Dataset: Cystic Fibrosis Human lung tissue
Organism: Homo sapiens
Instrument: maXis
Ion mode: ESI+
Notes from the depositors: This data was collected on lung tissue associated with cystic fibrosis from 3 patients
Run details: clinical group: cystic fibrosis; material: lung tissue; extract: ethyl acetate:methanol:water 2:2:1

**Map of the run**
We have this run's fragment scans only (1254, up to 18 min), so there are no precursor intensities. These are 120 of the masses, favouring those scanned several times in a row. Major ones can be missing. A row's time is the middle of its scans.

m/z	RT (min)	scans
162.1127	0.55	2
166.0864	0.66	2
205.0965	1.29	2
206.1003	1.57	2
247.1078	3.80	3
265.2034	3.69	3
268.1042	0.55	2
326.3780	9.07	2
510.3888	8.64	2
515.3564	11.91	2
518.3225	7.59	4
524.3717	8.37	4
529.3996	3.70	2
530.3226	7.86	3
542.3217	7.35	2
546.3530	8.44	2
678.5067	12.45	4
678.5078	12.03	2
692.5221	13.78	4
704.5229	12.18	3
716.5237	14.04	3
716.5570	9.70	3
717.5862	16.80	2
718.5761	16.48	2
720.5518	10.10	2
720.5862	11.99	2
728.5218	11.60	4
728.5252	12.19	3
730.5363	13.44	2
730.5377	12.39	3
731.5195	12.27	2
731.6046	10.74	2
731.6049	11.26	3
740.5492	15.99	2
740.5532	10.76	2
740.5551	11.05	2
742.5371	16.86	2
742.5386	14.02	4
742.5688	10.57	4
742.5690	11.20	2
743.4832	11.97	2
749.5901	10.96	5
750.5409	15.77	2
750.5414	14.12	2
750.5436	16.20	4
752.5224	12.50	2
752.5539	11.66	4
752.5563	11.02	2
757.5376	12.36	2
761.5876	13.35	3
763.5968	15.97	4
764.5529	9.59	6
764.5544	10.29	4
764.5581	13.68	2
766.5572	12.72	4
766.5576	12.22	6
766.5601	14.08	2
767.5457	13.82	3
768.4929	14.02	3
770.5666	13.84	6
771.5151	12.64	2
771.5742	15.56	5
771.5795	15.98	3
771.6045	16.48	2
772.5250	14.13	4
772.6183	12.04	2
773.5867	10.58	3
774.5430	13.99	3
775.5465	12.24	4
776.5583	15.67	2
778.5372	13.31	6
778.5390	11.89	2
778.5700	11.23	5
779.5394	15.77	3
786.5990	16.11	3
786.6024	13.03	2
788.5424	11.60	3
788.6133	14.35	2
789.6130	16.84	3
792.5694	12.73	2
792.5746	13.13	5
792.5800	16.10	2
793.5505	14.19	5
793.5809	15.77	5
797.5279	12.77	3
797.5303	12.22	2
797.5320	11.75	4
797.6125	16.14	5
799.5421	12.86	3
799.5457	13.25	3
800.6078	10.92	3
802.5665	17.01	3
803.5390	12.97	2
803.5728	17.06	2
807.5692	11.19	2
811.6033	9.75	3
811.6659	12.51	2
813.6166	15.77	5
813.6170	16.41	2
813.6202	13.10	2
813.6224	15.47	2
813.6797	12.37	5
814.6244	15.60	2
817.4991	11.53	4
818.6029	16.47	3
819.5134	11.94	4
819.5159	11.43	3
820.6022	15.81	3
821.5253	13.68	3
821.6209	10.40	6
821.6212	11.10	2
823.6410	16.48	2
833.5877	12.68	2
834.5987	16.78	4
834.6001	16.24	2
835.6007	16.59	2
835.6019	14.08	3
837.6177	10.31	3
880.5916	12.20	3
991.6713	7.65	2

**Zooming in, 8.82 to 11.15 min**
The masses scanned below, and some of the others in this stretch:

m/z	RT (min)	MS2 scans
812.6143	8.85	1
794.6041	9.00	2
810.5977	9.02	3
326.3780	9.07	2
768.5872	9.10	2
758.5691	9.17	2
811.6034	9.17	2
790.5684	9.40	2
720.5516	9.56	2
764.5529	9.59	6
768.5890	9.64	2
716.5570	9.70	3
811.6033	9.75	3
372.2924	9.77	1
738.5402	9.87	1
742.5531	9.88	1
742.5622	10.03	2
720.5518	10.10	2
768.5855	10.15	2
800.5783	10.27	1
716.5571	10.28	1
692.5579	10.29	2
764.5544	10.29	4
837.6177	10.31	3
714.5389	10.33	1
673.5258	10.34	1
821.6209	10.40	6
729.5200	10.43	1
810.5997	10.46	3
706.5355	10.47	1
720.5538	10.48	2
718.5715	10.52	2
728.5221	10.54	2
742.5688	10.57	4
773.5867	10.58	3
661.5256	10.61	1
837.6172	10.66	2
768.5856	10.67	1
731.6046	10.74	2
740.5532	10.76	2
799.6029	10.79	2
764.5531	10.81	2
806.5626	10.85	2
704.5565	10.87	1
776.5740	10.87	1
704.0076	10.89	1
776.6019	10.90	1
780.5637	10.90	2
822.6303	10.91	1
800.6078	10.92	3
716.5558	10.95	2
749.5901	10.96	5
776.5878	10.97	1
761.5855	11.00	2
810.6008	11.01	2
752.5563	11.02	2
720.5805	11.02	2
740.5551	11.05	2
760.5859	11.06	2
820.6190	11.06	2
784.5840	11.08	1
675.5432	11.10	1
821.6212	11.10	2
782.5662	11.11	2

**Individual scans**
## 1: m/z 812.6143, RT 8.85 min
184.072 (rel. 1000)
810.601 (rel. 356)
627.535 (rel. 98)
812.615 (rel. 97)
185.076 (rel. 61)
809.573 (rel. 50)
Level 3: PC 38:3 | C46H86NO8P | [M+H]+. Only the total of carbons and double bonds is known.
Peak assignments: 627.535 C41H71O4+ | 812.615 C46H87NO8P+ precursor

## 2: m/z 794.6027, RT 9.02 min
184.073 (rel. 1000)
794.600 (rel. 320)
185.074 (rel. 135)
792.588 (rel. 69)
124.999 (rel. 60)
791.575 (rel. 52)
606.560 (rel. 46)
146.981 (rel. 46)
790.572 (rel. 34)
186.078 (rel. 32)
Ion formula probably C46H85NO7P+. Class: Glycerophospholipids.

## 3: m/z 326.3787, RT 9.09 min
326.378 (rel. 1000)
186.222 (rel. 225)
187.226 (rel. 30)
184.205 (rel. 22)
[M]+ of C22H48N: Didecyl-dimethylammonium, CCCCCCCCCC[N+](C)(C)CCCCCCCCCC, or an isomer much like it. Class: Organonitrogen compounds.
Peak assignments: 184.205 C12H26N+ | 186.222 C12H28N+ | 326.378 C22H48N+ precursor

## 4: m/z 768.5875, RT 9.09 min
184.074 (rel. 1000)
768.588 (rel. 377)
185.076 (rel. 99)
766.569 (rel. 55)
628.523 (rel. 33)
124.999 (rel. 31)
[M+H]+ of PC O-36:4, C44H82NO7P (rule-based lipid annotation). Only the total of carbons and double bonds is known.

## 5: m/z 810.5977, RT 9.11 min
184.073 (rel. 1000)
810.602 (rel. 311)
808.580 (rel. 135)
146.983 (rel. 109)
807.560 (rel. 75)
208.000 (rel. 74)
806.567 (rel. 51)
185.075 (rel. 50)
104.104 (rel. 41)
C46H85NO8P+; most likely C46H84NO8P as [M+H]+. No structure assigned. Class: Glycerophospholipids.
Peak assignments: 208.000 C5H7NO6P+ | 810.602 C46H85NO8P+ precursor

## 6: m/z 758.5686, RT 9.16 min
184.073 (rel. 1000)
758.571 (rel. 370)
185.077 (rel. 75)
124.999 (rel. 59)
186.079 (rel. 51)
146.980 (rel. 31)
[M+H]+ of PC 34:2, C42H80NO8P.

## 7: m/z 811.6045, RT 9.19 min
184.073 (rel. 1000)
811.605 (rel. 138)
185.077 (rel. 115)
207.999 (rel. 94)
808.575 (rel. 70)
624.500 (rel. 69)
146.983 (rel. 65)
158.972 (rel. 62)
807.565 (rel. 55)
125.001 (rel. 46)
Likely the lipid PC 38:4 (C46H84NO8P, [M+H]+). The selected precursor is its M+1 isotope peak.

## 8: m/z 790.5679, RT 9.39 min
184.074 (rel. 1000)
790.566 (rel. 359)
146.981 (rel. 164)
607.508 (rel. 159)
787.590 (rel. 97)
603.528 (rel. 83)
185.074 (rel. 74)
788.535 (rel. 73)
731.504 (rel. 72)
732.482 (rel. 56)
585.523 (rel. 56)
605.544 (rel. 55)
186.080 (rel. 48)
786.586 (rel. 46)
Ion formula probably C44H82NNaO7P+.
Peak assignments: 731.504 C41H73NaO7P+ | 790.566 C44H82NNaO7P+ precursor

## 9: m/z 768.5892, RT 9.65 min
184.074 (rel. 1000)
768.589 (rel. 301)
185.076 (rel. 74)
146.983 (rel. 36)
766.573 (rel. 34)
Ion formula C44H83NO7P+; adduct and structure open. Class: Glycerophospholipids.

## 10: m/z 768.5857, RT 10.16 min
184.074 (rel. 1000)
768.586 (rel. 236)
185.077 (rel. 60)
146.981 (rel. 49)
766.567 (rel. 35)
Ion formula C44H83NO7P+; adduct and structure open.

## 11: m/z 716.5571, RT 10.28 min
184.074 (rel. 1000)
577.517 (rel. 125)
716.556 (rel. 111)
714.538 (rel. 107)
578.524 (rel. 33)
[M+H]+ of PC O-32:2, C40H78NO7P (rule-based lipid annotation).
Peak assignments: 577.517 C37H69O4+ | 716.556 C40H79NO7P+ precursor

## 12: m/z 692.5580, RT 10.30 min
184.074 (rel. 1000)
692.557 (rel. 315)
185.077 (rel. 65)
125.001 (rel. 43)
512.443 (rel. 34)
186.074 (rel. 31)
ether phosphatidylcholine; PC O-30:0; C38H78NO7P; [M+H]+. Only the total of carbons and double bonds is known.

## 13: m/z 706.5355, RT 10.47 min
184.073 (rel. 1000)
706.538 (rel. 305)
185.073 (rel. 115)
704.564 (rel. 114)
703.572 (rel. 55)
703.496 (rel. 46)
Lipid: PC 30:0 (C38H76NO8P, [M+H]+). Sum composition; the individual chains are not resolved.

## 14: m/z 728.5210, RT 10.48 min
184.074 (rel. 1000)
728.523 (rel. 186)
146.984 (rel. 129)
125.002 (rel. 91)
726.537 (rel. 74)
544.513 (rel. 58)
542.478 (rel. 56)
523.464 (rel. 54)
Ion formula C38H76NNaO8P+; adduct and structure open. Class: Glycerophospholipids. Another ion of the same compound would help confirm this.

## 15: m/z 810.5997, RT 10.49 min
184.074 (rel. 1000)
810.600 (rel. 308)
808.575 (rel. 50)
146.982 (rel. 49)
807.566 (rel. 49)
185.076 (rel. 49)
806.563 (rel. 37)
C46H85NO8P+; most likely C46H84NO8P as [M+H]+. No structure assigned. Class: Glycerophospholipids.

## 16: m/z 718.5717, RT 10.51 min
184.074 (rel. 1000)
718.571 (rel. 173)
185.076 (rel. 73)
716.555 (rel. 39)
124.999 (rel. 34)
ether phosphatidylcholine; PC O-32:1; C40H80NO7P; [M+H]+. Only the total of carbons and double bonds is known.

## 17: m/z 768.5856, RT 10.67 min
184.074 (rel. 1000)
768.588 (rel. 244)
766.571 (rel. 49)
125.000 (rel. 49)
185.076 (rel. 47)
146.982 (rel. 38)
Ion formula C44H83NO7P+; adduct and structure open. Class: Glycerophospholipids.

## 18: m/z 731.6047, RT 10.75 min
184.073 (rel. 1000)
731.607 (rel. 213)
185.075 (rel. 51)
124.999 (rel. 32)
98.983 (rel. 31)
SM 36:1;O2, C41H83N2O6P, [M+H]+; sphingomyelin by its class-specific fragments.

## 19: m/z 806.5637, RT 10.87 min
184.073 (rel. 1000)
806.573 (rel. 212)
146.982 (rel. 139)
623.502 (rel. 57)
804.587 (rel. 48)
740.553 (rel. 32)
C46H81NO8P+; most likely C46H80NO8P as [M+H]+. No structure assigned.

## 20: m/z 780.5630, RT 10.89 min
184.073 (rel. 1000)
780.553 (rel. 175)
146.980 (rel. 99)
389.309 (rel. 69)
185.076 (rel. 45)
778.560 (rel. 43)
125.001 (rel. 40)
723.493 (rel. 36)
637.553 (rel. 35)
C44H79NO8P+; most likely C44H78NO8P as [M+H]+. No structure assigned. Class: Glycerophospholipids.

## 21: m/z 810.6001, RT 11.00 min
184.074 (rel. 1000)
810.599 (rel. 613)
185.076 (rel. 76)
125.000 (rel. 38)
C46H85NO8P+; most likely C46H84NO8P as [M+H]+. No structure assigned. Class: Glycerophospholipids.

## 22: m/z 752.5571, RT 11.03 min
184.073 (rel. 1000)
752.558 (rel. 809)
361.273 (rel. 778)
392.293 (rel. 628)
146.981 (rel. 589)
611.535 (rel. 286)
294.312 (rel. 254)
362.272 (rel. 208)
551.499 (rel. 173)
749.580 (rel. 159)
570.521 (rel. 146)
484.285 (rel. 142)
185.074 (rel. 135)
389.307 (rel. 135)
Ion formula C43H79NO7P+; adduct and structure open. Class: Glycerophospholipids.
Peak assignments: 294.312 C20H40N+ | 361.273 C23H37O3+ | 389.307 C25H41O3+ | 484.285 C25H43NO6P+ | 752.558 C43H79NO7P+ precursor

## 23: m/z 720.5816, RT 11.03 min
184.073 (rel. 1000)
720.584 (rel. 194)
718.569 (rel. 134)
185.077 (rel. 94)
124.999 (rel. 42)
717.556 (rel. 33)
[M+H]+ of PC O-32:0, C40H82NO7P.

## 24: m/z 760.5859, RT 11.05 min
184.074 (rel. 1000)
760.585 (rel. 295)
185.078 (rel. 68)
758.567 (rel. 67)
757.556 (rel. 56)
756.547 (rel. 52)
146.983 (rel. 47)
C42H83NO8P+; most likely C42H82NO8P as [M+H]+. No structure assigned.

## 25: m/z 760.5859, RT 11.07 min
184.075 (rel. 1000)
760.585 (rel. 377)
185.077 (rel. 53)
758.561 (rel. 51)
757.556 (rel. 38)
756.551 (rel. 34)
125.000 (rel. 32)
C42H83NO8P+; most likely C42H82NO8P as [M+H]+. No structure assigned. Class: Glycerophospholipids.

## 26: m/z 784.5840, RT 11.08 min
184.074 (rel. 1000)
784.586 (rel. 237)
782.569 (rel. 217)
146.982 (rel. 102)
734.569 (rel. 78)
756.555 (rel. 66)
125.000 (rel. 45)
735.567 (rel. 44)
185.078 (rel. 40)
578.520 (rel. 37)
C44H83NO8P+; most likely C44H82NO8P as [M+H]+. No structure assigned. Class: Glycerophospholipids.
Peak assignments: 734.569 C40H81NO8P+ | 756.555 C42H79NO8P+ | 784.586 C44H83NO8P+ precursor

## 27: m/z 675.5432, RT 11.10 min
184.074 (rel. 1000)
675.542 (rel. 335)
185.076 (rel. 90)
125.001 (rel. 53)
C37H76N2O6P+; most likely C37H75N2O6P as [M+H]+. No structure assigned. Class: Sphingolipids.

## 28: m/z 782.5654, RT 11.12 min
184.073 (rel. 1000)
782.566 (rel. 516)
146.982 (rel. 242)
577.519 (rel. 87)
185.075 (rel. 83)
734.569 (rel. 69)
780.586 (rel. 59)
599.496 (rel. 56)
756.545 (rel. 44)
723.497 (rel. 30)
Ion formula C42H82NNaO8P+; adduct and structure open. Class: Glycerophospholipids.

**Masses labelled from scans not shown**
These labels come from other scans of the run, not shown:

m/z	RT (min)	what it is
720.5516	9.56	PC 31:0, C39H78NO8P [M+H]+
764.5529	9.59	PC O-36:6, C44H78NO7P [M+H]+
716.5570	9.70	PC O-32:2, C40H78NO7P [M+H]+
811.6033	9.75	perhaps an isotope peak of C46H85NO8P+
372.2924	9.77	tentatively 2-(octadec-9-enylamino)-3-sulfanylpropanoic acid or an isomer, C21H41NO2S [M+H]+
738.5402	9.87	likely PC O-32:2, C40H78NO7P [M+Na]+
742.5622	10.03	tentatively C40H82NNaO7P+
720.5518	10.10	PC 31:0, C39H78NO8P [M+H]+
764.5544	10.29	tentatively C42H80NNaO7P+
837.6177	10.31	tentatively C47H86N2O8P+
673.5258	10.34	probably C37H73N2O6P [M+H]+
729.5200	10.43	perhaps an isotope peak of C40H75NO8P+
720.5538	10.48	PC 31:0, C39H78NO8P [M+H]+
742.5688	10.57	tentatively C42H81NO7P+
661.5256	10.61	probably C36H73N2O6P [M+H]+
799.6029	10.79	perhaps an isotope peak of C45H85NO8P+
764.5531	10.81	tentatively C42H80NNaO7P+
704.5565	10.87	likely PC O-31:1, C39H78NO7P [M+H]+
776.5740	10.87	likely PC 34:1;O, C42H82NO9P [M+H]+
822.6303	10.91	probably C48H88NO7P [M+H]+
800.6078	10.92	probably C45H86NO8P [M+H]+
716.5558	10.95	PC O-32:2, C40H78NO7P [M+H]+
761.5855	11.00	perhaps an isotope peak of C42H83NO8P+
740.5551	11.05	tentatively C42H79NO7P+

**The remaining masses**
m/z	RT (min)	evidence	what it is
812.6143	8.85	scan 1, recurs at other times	PC 38:3, C46H86NO8P [M+H]+ (perhaps background, or a peak's tail)
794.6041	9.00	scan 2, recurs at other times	tentatively C46H85NO7P+ (perhaps background, or a peak's tail)
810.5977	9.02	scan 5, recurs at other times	probably C46H84NO8P [M+H]+ (perhaps background, or a peak's tail)
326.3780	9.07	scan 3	Didecyl-dimethylammonium or an isomer, C22H48N [M]+, usually a lab contaminant
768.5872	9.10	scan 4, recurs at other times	PC O-36:4, C44H82NO7P [M+H]+ (perhaps background, or a peak's tail)
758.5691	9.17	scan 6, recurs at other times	PC 34:2, C42H80NO8P [M+H]+ (perhaps background, or a peak's tail)
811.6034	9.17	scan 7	perhaps an isotope peak of C46H85NO8P+
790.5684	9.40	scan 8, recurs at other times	tentatively C44H82NNaO7P+ (perhaps background, or a peak's tail)
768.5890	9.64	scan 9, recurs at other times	C44H83NO7P+ (perhaps background, or a peak's tail)
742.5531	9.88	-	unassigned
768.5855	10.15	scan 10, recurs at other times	C44H83NO7P+ (perhaps background, or a peak's tail)
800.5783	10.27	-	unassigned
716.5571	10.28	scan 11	PC O-32:2, C40H78NO7P [M+H]+
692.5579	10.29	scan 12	PC O-30:0, C38H78NO7P [M+H]+
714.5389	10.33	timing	probably [M+Na]+ of the molecule that gives 692.5579 (PC O-30:0)
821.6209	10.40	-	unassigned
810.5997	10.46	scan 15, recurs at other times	probably C46H84NO8P [M+H]+ (perhaps background, or a peak's tail)
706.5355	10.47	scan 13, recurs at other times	PC 30:0, C38H76NO8P [M+H]+ (perhaps background, or a peak's tail)
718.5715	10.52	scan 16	PC O-32:1, C40H80NO7P [M+H]+
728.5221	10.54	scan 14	probably C38H76NNaO8P+
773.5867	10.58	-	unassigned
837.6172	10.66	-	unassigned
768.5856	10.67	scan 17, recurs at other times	C44H83NO7P+ (perhaps background, or a peak's tail)
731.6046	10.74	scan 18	SM 36:1;O2, C41H83N2O6P [M+H]+
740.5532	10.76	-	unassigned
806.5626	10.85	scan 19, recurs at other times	probably C46H80NO8P [M+H]+ (perhaps background, or a peak's tail)
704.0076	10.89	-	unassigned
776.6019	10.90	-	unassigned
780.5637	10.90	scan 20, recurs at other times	probably C44H78NO8P [M+H]+ (perhaps background, or a peak's tail)
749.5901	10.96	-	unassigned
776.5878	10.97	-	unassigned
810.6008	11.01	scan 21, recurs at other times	probably C46H84NO8P [M+H]+ (perhaps background, or a peak's tail)
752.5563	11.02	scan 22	C43H79NO7P+
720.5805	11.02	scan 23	PC O-32:0, C40H82NO7P [M+H]+
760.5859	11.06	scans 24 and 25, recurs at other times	probably C42H82NO8P [M+H]+ (perhaps background, or a peak's tail)
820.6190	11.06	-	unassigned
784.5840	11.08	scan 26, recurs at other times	probably C44H82NO8P [M+H]+ (perhaps background, or a peak's tail)
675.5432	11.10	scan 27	probably C37H75N2O6P [M+H]+
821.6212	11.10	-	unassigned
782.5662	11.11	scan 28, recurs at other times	C42H82NNaO8P+ (perhaps background, or a peak's tail)

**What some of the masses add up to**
- At 10.29 min, 2 masses probably come from one molecule, PC O-30:0 (C38H78NO7P): 692.5579 [M+H]+ and 714.5389 [M+Na]+.